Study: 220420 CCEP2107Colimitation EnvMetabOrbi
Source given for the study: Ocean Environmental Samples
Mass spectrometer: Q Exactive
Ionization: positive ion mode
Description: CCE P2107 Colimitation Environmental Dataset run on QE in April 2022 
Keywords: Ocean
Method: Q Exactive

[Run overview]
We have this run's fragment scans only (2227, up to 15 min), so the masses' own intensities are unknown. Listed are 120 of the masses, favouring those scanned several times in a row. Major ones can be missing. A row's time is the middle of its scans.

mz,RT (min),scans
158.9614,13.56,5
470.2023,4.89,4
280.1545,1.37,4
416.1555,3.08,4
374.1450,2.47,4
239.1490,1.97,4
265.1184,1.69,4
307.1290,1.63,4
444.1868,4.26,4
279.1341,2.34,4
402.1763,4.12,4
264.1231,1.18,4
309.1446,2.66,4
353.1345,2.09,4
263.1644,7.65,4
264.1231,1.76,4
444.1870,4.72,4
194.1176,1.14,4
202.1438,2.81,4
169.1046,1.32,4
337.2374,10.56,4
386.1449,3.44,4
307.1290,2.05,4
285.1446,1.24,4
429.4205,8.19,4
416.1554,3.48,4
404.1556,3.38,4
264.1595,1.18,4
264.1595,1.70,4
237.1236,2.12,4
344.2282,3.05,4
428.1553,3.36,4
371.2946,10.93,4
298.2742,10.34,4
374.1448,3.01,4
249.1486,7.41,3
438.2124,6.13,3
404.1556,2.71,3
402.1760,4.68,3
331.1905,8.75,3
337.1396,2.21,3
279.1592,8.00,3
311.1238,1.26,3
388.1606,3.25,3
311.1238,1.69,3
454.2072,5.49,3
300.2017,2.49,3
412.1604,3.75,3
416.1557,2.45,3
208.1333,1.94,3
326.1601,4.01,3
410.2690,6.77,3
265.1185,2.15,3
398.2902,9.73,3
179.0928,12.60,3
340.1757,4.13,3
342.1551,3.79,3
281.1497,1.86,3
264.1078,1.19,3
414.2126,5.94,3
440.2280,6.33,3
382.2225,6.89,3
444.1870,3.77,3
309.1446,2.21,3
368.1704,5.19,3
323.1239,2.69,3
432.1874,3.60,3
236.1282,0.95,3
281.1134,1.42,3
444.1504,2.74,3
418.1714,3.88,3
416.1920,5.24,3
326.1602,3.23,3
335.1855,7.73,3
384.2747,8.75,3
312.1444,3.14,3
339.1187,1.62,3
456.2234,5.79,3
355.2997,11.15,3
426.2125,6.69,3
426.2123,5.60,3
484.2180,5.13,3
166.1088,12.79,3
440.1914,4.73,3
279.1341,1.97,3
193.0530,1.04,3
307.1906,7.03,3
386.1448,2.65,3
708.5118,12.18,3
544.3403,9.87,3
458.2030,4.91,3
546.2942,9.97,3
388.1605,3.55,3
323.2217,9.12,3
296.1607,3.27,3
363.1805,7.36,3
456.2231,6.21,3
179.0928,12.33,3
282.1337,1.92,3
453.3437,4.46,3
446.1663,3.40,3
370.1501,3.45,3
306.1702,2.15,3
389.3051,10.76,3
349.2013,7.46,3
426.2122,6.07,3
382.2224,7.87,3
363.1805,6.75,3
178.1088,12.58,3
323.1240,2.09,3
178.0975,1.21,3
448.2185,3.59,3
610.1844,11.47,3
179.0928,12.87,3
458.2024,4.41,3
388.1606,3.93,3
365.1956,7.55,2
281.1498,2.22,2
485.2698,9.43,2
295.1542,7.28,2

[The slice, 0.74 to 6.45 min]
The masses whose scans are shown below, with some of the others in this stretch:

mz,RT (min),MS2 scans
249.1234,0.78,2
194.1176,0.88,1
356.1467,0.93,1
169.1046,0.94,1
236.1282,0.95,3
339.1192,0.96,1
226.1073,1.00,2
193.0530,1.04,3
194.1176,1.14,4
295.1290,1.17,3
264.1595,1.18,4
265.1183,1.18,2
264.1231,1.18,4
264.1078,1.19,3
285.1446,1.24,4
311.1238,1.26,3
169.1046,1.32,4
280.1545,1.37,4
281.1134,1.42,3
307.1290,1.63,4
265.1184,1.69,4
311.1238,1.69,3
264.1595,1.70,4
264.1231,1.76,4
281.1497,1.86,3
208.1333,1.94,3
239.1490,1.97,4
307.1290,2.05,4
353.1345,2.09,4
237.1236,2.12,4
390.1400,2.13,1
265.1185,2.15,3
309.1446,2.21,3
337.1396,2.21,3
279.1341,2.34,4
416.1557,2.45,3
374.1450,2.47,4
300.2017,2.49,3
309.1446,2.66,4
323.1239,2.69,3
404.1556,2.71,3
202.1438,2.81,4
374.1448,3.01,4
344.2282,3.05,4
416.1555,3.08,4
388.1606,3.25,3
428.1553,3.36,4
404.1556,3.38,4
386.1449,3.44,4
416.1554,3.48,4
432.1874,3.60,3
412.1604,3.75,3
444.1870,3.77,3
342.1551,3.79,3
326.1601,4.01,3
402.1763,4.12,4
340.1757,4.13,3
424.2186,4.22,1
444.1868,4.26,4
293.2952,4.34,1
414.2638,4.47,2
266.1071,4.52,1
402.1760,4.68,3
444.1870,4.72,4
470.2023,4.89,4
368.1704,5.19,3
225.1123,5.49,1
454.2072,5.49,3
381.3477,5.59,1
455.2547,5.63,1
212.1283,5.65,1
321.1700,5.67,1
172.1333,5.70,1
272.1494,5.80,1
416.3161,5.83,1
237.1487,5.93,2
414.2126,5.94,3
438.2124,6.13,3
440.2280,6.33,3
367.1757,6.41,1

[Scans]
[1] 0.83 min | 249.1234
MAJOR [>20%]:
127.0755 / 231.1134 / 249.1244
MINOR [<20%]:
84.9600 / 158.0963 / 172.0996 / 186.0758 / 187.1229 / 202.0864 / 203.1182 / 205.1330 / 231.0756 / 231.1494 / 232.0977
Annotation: The ion is C13H17N2O3+. Estimated probability 0.98.
Assigned peaks:
  127.0755: C7H11O2+ loss of C6H6N2O
  158.0963: C11H12N+ loss of C2H5NO3
  187.1229: C12H15N2+ loss of CH2O3
  202.0864: C12H12NO2+ loss of CH5NO
  203.1182: C12H15N2O+ loss of CH2O2
  205.1330: C12H17N2O+ loss of CO2
  231.1134: C13H15N2O2+ loss of H2O
  232.0977: C13H14NO3+ loss of NH3
  249.1244: C13H17N2O3+ (precursor)

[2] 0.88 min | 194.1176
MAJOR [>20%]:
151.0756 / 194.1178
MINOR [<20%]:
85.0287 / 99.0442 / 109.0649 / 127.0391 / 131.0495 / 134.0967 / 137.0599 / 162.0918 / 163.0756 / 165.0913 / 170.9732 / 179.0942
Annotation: The ion is C11H16NO2+. Estimated probability 1.00. Likely class: Tetrahydroisoquinolines.
Assigned peaks:
  85.0287: C4H5O2+ loss of C7H11N
  99.0442: C5H7O2+ loss of C6H9N
  109.0649: C7H9O+ loss of C4H7NO
  131.0495: C9H7O+
  134.0967: C9H12N+ loss of C2H4O2
  137.0599: C8H9O2+ loss of C3H7N
  151.0756: C9H11O2+ loss of C2H5N
  162.0918: C10H12NO+ loss of CH4O
  163.0756: C10H11O2+ loss of CH5N
  165.0913: C10H13O2+ loss of CH3N
  194.1178: C11H16NO2+ (precursor)

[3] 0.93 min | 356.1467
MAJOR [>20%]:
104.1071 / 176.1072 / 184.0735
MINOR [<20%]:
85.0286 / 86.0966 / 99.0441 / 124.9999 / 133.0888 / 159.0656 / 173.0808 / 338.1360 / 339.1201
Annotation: A weak lead: LPC 5:1;O, C13H26NO8P, [M+H]+. Estimated probability 0.58.
Assigned peaks:
  85.0286: C4H5O2+
  86.0966: C5H12N+
  99.0441: C5H7O2+
  104.1071: C5H14NO+
  124.9999: C2H6O4P+
  159.0656: C7H11O4+ loss of C6H16NO4P
  173.0808: C8H13O4+ loss of C5H14NO4P
  176.1072: C11H14NO+
  184.0735: C5H15NO4P+ loss of C8H12O4
  338.1360: C13H25NO7P+ loss of H2O
  339.1201: C13H24O8P+ loss of NH3

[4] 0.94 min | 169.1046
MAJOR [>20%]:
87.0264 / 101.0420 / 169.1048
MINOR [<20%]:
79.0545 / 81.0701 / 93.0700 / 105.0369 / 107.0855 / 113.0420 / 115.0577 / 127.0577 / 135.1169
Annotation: The ion is C10H17S+. Estimated probability 1.00.
Assigned peaks:
  79.0545: C6H7+ loss of C4H10S
  81.0701: C6H9+ loss of C4H8S
  87.0264: C4H7S+ loss of C6H10
  93.0700: C7H9+ loss of C3H8S
  101.0420: C5H9S+ loss of C5H8
  107.0855: C8H11+ loss of C2H6S
  113.0420: C6H9S+ loss of C4H8
  115.0577: C6H11S+ loss of C4H6
  127.0577: C7H11S+ loss of C3H6
  135.1169: C10H15+ loss of H2S
  169.1048: C10H17S+ (precursor)

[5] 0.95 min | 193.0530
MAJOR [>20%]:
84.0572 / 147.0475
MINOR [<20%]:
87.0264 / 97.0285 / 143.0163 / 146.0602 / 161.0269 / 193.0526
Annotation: Likely formula C7H12O4S ([M+H]+, ion C7H13O4S+). Estimated probability 0.94.
Assigned peaks:
  87.0264: C4H7S+ loss of C3H6O4
  97.0285: C5H5O2+
  143.0163: C6H7O2S+
  147.0475: C6H11O2S+ loss of CH2O2
  161.0269: C6H9O3S+ loss of CH4O
  193.0526: C7H13O4S+ (precursor)

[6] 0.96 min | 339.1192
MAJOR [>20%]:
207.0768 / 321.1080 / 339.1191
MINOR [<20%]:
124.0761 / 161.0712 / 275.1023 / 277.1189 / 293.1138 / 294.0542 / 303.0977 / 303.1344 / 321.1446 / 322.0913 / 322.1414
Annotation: Appears at about the same time as scan 3, and together they fit one molecule, C13H26NO8P, as [M+H]+ there and [M+H-NH3]+ here. Going by this scan only: Tentative composition C15H19N2O7+. Estimated probability 0.56.
Assigned peaks:
  124.0761: C7H10NO+
  161.0712: C9H9N2O+ loss of C6H10O6
  207.0768: C10H11N2O3+ loss of C5H8O4
  275.1023: C14H15N2O4+ loss of CH2O2 + H2O
  277.1189: C14H17N2O4+ loss of CH2O3
  293.1138: C14H17N2O5+ loss of CH2O2
  303.0977: C15H15N2O5+ loss of 2 H2O
  321.1080: C15H17N2O6+ loss of H2O
  339.1191: C15H19N2O7+ (precursor)

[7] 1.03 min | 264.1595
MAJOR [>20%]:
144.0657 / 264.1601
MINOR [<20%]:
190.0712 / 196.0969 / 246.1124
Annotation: The ion is C15H22NO3+. Estimated probability 0.94.
Assigned peaks:
  144.0657: C6H10NO3+ loss of C9H12
  196.0969: C10H14NO3+ loss of C5H8
  264.1601: C15H22NO3+ (precursor)

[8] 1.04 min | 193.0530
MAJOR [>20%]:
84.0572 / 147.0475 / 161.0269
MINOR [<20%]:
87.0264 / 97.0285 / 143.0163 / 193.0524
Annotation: Likely formula C7H12O4S ([M+H]+, ion C7H13O4S+). Estimated probability 0.94.
Assigned peaks:
  87.0264: C4H7S+ loss of C3H6O4
  97.0285: C5H5O2+
  143.0163: C6H7O2S+
  147.0475: C6H11O2S+ loss of CH2O2
  161.0269: C6H9O3S+ loss of CH4O
  193.0524: C7H13O4S+ (precursor)

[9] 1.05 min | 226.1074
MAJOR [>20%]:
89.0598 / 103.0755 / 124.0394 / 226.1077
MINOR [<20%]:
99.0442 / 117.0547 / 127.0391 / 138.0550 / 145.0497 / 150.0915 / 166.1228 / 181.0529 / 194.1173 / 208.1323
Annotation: Formula C11H15NO4 ([M+H]+), rings plus double bonds: 5. No structure assigned.
Assigned peaks:
  89.0598: C4H9O2+ loss of C7H7NO2
  99.0442: C5H7O2+ loss of C6H9NO2
  103.0755: C5H11O2+ loss of C6H5NO2
  117.0547: C5H9O3+ loss of C6H7NO
  124.0394: C6H6NO2+ loss of C5H10O2
  127.0391: C6H7O3+ loss of C5H9NO
  138.0550: C7H8NO2+ loss of C4H8O2
  145.0497: C6H9O4+ loss of C5H7N
  150.0915: C9H12NO+ loss of C2H4O3
  226.1077: C11H16NO4+ (precursor)

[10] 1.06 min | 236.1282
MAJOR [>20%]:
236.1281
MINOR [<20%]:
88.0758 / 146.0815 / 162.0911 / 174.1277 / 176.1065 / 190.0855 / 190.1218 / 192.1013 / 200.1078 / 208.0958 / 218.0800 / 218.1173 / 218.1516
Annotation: The ion is C13H18NO3+. Estimated probability 1.00.
Assigned peaks:
  88.0758: C4H10NO+ loss of C9H8O2
  146.0815: C6H12NO3+ loss of C7H6
  162.0911: C10H12NO+ loss of C3H6O2
  174.1277: C12H16N+ loss of CH2O3
  176.1065: C11H14NO+ loss of C2H4O2
  190.0855: C11H12NO2+ loss of C2H6O
  190.1218: C12H16NO+ loss of CH2O2
  192.1013: C11H14NO2+ loss of C2H4O
  200.1078: C13H14NO+ loss of 2 H2O
  218.1173: C13H16NO2+ loss of H2O
  236.1281: C13H18NO3+ (precursor)

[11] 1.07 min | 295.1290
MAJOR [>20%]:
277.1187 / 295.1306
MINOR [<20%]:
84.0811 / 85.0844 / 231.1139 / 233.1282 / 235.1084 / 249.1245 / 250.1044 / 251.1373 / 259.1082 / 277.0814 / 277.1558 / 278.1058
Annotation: The ion is C14H19N2O5+. Estimated probability 1.00.
Assigned peaks:
  84.0811: C5H10N+
  231.1139: C13H15N2O2+ loss of CH2O2 + H2O
  233.1282: C13H17N2O2+ loss of CH2O3
  235.1084: C12H15N2O3+ loss of C2H4O2
  249.1245: C13H17N2O3+ loss of CH2O2
  259.1082: C14H15N2O3+ loss of 2 H2O
  277.1187: C14H17N2O4+ loss of H2O
  295.1306: C14H19N2O5+ (precursor)

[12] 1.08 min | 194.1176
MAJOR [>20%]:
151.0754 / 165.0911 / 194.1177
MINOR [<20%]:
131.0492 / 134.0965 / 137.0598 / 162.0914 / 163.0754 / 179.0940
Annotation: The ion is C11H16NO2+. Estimated probability 1.00. Likely class: Tetrahydroisoquinolines.
Assigned peaks:
  131.0492: C9H7O+
  134.0965: C9H12N+ loss of C2H4O2
  137.0598: C8H9O2+ loss of C3H7N
  151.0754: C9H11O2+ loss of C2H5N
  162.0914: C10H12NO+ loss of CH4O
  163.0754: C10H11O2+ loss of CH5N
  165.0911: C10H13O2+ loss of CH3N
  194.1177: C11H16NO2+ (precursor)

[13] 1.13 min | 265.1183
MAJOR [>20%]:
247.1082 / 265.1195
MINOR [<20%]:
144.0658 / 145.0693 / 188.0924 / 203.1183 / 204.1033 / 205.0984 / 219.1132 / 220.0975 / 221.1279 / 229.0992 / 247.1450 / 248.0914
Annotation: The ion is C13H17N2O4+. Estimated probability 1.00.
Assigned peaks:
  144.0658: C6H10NO3+ loss of C7H7NO
  188.0924: C8H14NO4+ loss of C5H3N
  203.1183: C12H15N2O+ loss of CH2O3
  219.1132: C12H15N2O2+ loss of CH2O2
  220.0975: C12H14NO3+ loss of CH3NO
  221.1279: C12H17N2O2+ loss of CO2
  247.1082: C13H15N2O3+ loss of H2O
  248.0914: C13H14NO4+ loss of NH3
  265.1195: C13H17N2O4+ (precursor)

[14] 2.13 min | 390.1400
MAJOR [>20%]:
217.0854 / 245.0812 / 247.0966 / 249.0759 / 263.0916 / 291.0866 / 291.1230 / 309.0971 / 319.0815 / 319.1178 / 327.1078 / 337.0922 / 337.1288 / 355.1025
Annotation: Tentative formulas, best first: C13H26N3NaO7P+, score 0.49. Mass differences fit H2O + NH3 to 355.1025.

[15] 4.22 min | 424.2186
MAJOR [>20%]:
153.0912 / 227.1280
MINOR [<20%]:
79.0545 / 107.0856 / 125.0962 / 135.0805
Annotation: Likely formula C18H30O10 ([M+NH4]+, ion C18H34NO10+). Estimated probability 0.97.
Assigned peaks:
  79.0545: C6H7+
  107.0856: C8H11+
  125.0962: C8H13O+
  135.0805: C9H11O+
  153.0912: C9H13O2+
  227.1280: C12H19O4+ loss of C6H15NO6

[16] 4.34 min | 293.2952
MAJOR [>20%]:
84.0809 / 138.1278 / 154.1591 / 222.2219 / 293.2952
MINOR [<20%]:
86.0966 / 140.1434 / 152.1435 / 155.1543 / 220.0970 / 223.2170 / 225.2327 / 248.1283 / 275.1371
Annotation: The ion is C19H37N2+. Estimated probability 1.00.
Assigned peaks:
  84.0809: C5H10N+
  86.0966: C5H12N+
  138.1278: C9H16N+ loss of C10H21N
  140.1434: C9H18N+ loss of C10H19N
  152.1435: C10H18N+ loss of C9H19N
  154.1591: C10H20N+ loss of C9H17N
  155.1543: C9H19N2+ loss of C10H18
  222.2219: C15H28N+ loss of C4H9N
  223.2170: C14H27N2+ loss of C5H10
  225.2327: C14H29N2+ loss of C5H8
  293.2952: C19H37N2+ (precursor)

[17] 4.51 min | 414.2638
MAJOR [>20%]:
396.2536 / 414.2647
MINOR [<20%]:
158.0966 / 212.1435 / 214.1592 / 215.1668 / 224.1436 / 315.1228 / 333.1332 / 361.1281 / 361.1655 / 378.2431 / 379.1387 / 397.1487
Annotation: Tentative composition C25H36NO4+. Estimated probability 0.72.
Assigned peaks:
  158.0966: C11H12N+
  212.1435: C15H18N+
  214.1592: C15H20N+
  215.1668: C15H21N+•
  224.1436: C16H18N+ loss of C9H18O4
  378.2431: C25H32NO2+ loss of 2 H2O
  396.2536: C25H34NO3+ loss of H2O
  414.2647: C25H36NO4+ (precursor)

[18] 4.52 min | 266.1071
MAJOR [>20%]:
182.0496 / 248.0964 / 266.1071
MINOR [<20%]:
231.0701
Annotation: The ion is C11H16N5OS+. Estimated probability 1.00. Likely class: Imidazopyrimidines.
Assigned peaks:
  182.0496: C6H8N5S+ loss of C5H8O
  231.0701: C11H11N4S+ loss of H2O + NH3
  248.0964: C11H14N5S+ loss of H2O
  266.1071: C11H16N5OS+ (precursor)

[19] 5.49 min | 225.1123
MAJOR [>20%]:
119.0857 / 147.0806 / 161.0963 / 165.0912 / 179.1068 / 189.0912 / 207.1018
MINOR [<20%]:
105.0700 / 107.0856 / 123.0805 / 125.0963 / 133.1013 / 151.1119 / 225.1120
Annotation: The ion is C12H17O4+. Estimated probability 1.00.
Assigned peaks:
  105.0700: C8H9+ loss of C4H8O4
  107.0856: C8H11+ loss of C4H6O4
  119.0857: C9H11+ loss of C3H6O4
  123.0805: C8H11O+ loss of C4H6O3
  125.0963: C8H13O+ loss of C4H4O3
  147.0806: C10H11O+ loss of C2H6O3
  151.1119: C10H15O+ loss of C2H2O3
  161.0963: C11H13O+ loss of CH2O2 + H2O
  165.0912: C10H13O2+ loss of C2H4O2
  179.1068: C11H15O2+ loss of CH2O2
  189.0912: C12H13O2+ loss of 2 H2O
  207.1018: C12H15O3+ loss of H2O
  225.1120: C12H17O4+ (precursor)

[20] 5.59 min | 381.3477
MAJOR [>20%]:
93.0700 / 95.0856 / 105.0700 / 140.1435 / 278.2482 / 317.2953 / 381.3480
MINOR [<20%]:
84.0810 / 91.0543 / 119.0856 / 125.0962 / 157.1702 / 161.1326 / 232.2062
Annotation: Tentative composition C23H45N2O2+. Estimated probability 0.86.
Assigned peaks:
  84.0810: C5H10N+
  91.0543: C7H7+
  93.0700: C7H9+
  95.0856: C7H11+
  105.0700: C8H9+
  119.0856: C9H11+
  125.0962: C8H13O+
  140.1435: C9H18N+
  157.1702: C9H21N2+
  161.1326: C12H17+
  278.2482: C18H32NO+ loss of C5H13NO
  317.2953: C21H37N2+
  381.3480: C23H45N2O2+ (precursor)

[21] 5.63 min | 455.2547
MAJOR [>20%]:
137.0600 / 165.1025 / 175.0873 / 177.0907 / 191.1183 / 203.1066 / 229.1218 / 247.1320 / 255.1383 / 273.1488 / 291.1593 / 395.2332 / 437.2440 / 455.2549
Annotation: The ion is C26H35N2O5+. Estimated probability 0.98.
Assigned peaks:
  137.0600: C8H9O2+
  165.1025: C9H13N2O+
  175.0873: C10H11N2O+
  191.1183: C11H15N2O+
  203.1066: C13H15O2+
  229.1218: C15H17O2+
  255.1383: C17H19O2+
  273.1488: C17H21O3+ loss of C9H14N2O2
  291.1593: C17H23O4+ loss of C9H12N2O
  395.2332: C24H31N2O3+ loss of C2H4O2
  437.2440: C26H33N2O4+ loss of H2O
  455.2549: C26H35N2O5+ (precursor)

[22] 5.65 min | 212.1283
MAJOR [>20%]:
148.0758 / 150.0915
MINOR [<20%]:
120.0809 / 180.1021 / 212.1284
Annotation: Likely formula C11H17NO3 ([M+H]+, ion C11H18NO3+). Estimated probability 0.97.
Assigned peaks:
  120.0809: C8H10N+ loss of C3H8O3
  148.0758: C9H10NO+
  150.0915: C9H12NO+ loss of C2H6O2
  180.1021: C10H14NO2+ loss of CH4O
  212.1284: C11H18NO3+ (precursor)

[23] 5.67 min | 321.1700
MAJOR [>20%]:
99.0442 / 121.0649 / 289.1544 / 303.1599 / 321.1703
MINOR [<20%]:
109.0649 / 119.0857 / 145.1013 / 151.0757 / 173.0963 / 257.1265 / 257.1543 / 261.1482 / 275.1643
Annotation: Likely formula C18H24O5 ([M+H]+, ion C18H25O5+). Estimated probability 0.85.
Assigned peaks:
  99.0442: C5H7O2+
  109.0649: C7H9O+
  119.0857: C9H11+
  121.0649: C8H9O+
  151.0757: C9H11O2+ loss of C9H14O3
  173.0963: C12H13O+ loss of C6H12O4
  257.1543: C17H21O2+ loss of CH2O2 + H2O
  261.1482: C16H21O3+ loss of C2H4O2
  275.1643: C17H23O3+ loss of CH2O2
  303.1599: C18H23O4+ loss of H2O
  321.1703: C18H25O5+ (precursor)

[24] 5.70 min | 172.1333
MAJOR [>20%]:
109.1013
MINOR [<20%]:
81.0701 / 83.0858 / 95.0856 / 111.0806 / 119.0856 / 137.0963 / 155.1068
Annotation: Likely formula C9H14O2 ([M+NH4]+, ion C9H18NO2+). Estimated probability 0.83.
Assigned peaks:
  81.0701: C6H9+ loss of C3H9NO2
  83.0858: C6H11+ loss of C3H7NO2
  95.0856: C7H11+ loss of C2H7NO2
  109.1013: C8H13+ loss of CH5NO2
  111.0806: C7H11O+ loss of C2H7NO
  119.0856: C9H11+ loss of 2 H2O + NH3
  137.0963: C9H13O+ loss of H2O + NH3
  155.1068: C9H15O2+ loss of NH3

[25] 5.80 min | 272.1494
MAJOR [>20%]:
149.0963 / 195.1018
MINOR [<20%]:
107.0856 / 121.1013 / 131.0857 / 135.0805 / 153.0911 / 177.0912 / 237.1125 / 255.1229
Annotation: Likely formula C13H18O5 ([M+NH4]+, ion C13H22NO5+). Estimated probability 0.99.
Assigned peaks:
  107.0856: C8H11+ loss of C5H11NO5
  131.0857: C10H11+
  135.0805: C9H11O+ loss of C4H11NO4
  149.0963: C10H13O+ loss of C3H9NO4
  153.0911: C9H13O2+ loss of C4H9NO3
  177.0912: C11H13O2+
  195.1018: C11H15O3+ loss of C2H7NO2
  237.1125: C13H17O4+ loss of H2O + NH3
  255.1229: C13H19O5+ loss of NH3

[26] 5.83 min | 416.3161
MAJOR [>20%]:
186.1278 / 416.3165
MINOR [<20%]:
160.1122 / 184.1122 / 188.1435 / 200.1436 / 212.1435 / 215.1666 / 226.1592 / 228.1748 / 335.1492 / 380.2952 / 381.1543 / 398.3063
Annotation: The ion is C26H42NO3+. Estimated probability 0.91.
Assigned peaks:
  160.1122: C11H14N+
  184.1122: C13H14N+
  186.1278: C13H16N+
  188.1435: C13H18N+
  200.1436: C14H18N+
  212.1435: C15H18N+
  226.1592: C16H20N+ loss of C10H22O3
  228.1748: C16H22N+ loss of C10H20O3
  380.2952: C26H38NO+ loss of 2 H2O
  398.3063: C26H40NO2+ loss of H2O
  416.3165: C26H42NO3+ (precursor)

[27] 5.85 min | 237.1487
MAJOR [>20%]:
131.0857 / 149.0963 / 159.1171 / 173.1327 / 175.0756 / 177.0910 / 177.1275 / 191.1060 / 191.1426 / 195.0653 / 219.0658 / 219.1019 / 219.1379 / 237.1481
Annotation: Likely formula C14H20O3 ([M+H]+, ion C14H21O3+). Estimated probability 0.83.
Assigned peaks:
  131.0857: C10H11+ loss of C4H10O3
  149.0963: C10H13O+ loss of C4H8O2
  159.1171: C12H15+ loss of C2H6O3
  173.1327: C13H17+ loss of CH2O2 + H2O
  175.0756: C11H11O2+
  177.0910: C11H13O2+ loss of C3H8O
  177.1275: C12H17O+ loss of C2H4O2
  191.1060: C12H15O2+ loss of C2H6O
  191.1426: C13H19O+ loss of CH2O2
  219.1379: C14H19O2+ loss of H2O
  237.1481: C14H21O3+ (precursor)

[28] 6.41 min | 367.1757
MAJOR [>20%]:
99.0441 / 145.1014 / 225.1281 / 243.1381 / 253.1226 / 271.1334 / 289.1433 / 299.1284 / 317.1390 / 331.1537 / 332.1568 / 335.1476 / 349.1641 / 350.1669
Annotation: Likely formula C19H26O7 ([M+H]+, ion C19H27O7+). Estimated probability 0.96.
Assigned peaks:
  99.0441: C5H7O2+
  225.1281: C16H17O+
  243.1381: C16H19O2+ loss of C3H8O5
  253.1226: C17H17O2+
  271.1334: C17H19O3+
  289.1433: C17H21O4+ loss of C2H6O3
  299.1284: C18H19O4+
  317.1390: C18H21O5+
  331.1537: C19H23O5+ loss of 2 H2O
  349.1641: C19H25O6+ loss of H2O

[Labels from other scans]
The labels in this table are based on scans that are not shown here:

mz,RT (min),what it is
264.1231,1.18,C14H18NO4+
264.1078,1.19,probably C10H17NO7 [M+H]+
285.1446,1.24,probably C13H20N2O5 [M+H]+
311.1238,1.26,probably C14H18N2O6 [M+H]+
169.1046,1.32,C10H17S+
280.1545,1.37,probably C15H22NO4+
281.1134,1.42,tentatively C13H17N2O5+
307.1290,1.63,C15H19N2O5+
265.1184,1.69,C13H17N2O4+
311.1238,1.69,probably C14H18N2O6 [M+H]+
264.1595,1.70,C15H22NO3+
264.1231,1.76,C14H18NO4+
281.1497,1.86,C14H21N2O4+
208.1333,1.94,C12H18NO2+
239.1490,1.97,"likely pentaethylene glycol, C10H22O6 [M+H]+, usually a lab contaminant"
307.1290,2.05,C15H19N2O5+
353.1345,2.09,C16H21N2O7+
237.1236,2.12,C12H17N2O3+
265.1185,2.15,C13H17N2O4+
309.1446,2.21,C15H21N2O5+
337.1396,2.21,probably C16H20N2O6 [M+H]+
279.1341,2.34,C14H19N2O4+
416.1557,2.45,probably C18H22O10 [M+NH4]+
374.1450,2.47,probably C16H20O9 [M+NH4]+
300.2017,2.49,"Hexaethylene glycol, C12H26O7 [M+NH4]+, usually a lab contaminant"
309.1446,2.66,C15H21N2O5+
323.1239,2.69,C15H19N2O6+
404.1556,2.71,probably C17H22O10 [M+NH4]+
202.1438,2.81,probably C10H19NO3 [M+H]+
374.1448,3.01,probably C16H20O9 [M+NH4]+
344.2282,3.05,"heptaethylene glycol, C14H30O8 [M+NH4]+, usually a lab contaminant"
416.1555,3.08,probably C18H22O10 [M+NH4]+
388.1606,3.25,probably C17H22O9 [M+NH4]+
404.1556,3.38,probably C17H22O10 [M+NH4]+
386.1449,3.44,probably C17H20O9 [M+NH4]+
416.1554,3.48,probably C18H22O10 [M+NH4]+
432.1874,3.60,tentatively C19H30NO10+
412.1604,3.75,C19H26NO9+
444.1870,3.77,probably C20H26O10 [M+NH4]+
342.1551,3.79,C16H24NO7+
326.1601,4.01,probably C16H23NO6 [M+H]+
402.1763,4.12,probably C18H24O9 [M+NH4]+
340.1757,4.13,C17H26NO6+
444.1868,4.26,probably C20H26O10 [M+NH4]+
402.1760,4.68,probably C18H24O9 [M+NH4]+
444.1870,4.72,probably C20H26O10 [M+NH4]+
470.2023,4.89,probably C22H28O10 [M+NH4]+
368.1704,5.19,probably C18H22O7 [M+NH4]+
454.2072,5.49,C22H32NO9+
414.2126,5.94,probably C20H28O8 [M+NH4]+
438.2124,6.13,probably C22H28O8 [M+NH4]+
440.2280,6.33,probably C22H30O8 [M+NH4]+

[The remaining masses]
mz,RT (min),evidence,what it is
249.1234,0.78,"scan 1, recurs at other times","C13H17N2O3+ (perhaps background, or a peak's tail)"
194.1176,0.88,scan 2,C11H16NO2+
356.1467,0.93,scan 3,"tentatively LPC 5:1;O, C13H26NO8P [M+H]+"
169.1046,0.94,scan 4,C10H17S+
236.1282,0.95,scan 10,C13H18NO3+
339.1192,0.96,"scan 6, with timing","tentatively C15H19N2O7+, though it may just be [M+H-NH3]+ of the molecule that gives 356.1467 (tentatively LPC 5:1;O)"
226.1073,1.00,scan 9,probably C11H15NO4 [M+H]+
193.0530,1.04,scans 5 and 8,probably C7H12O4S [M+H]+
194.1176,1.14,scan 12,C11H16NO2+
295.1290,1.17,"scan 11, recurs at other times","C14H19N2O5+ (perhaps background, or a peak's tail)"
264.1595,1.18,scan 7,C15H22NO3+
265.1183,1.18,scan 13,C13H17N2O4+
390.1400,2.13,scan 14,unknown
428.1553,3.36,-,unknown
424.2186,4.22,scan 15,probably C18H30O10 [M+NH4]+
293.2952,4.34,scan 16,C19H37N2+
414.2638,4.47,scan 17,tentatively C25H36NO4+
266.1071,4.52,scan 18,C11H16N5OS+
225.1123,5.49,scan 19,C12H17O4+
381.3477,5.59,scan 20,tentatively C23H45N2O2+
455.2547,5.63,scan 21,C26H35N2O5+
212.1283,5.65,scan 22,probably C11H17NO3 [M+H]+
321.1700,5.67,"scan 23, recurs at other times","probably C18H24O5 [M+H]+ (perhaps background, or a peak's tail)"
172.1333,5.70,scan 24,probably C9H14O2 [M+NH4]+
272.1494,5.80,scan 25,probably C13H18O5 [M+NH4]+
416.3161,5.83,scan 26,C26H42NO3+
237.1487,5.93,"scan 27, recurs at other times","probably C14H20O3 [M+H]+ (perhaps background, or a peak's tail)"
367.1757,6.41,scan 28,probably C19H26O7 [M+H]+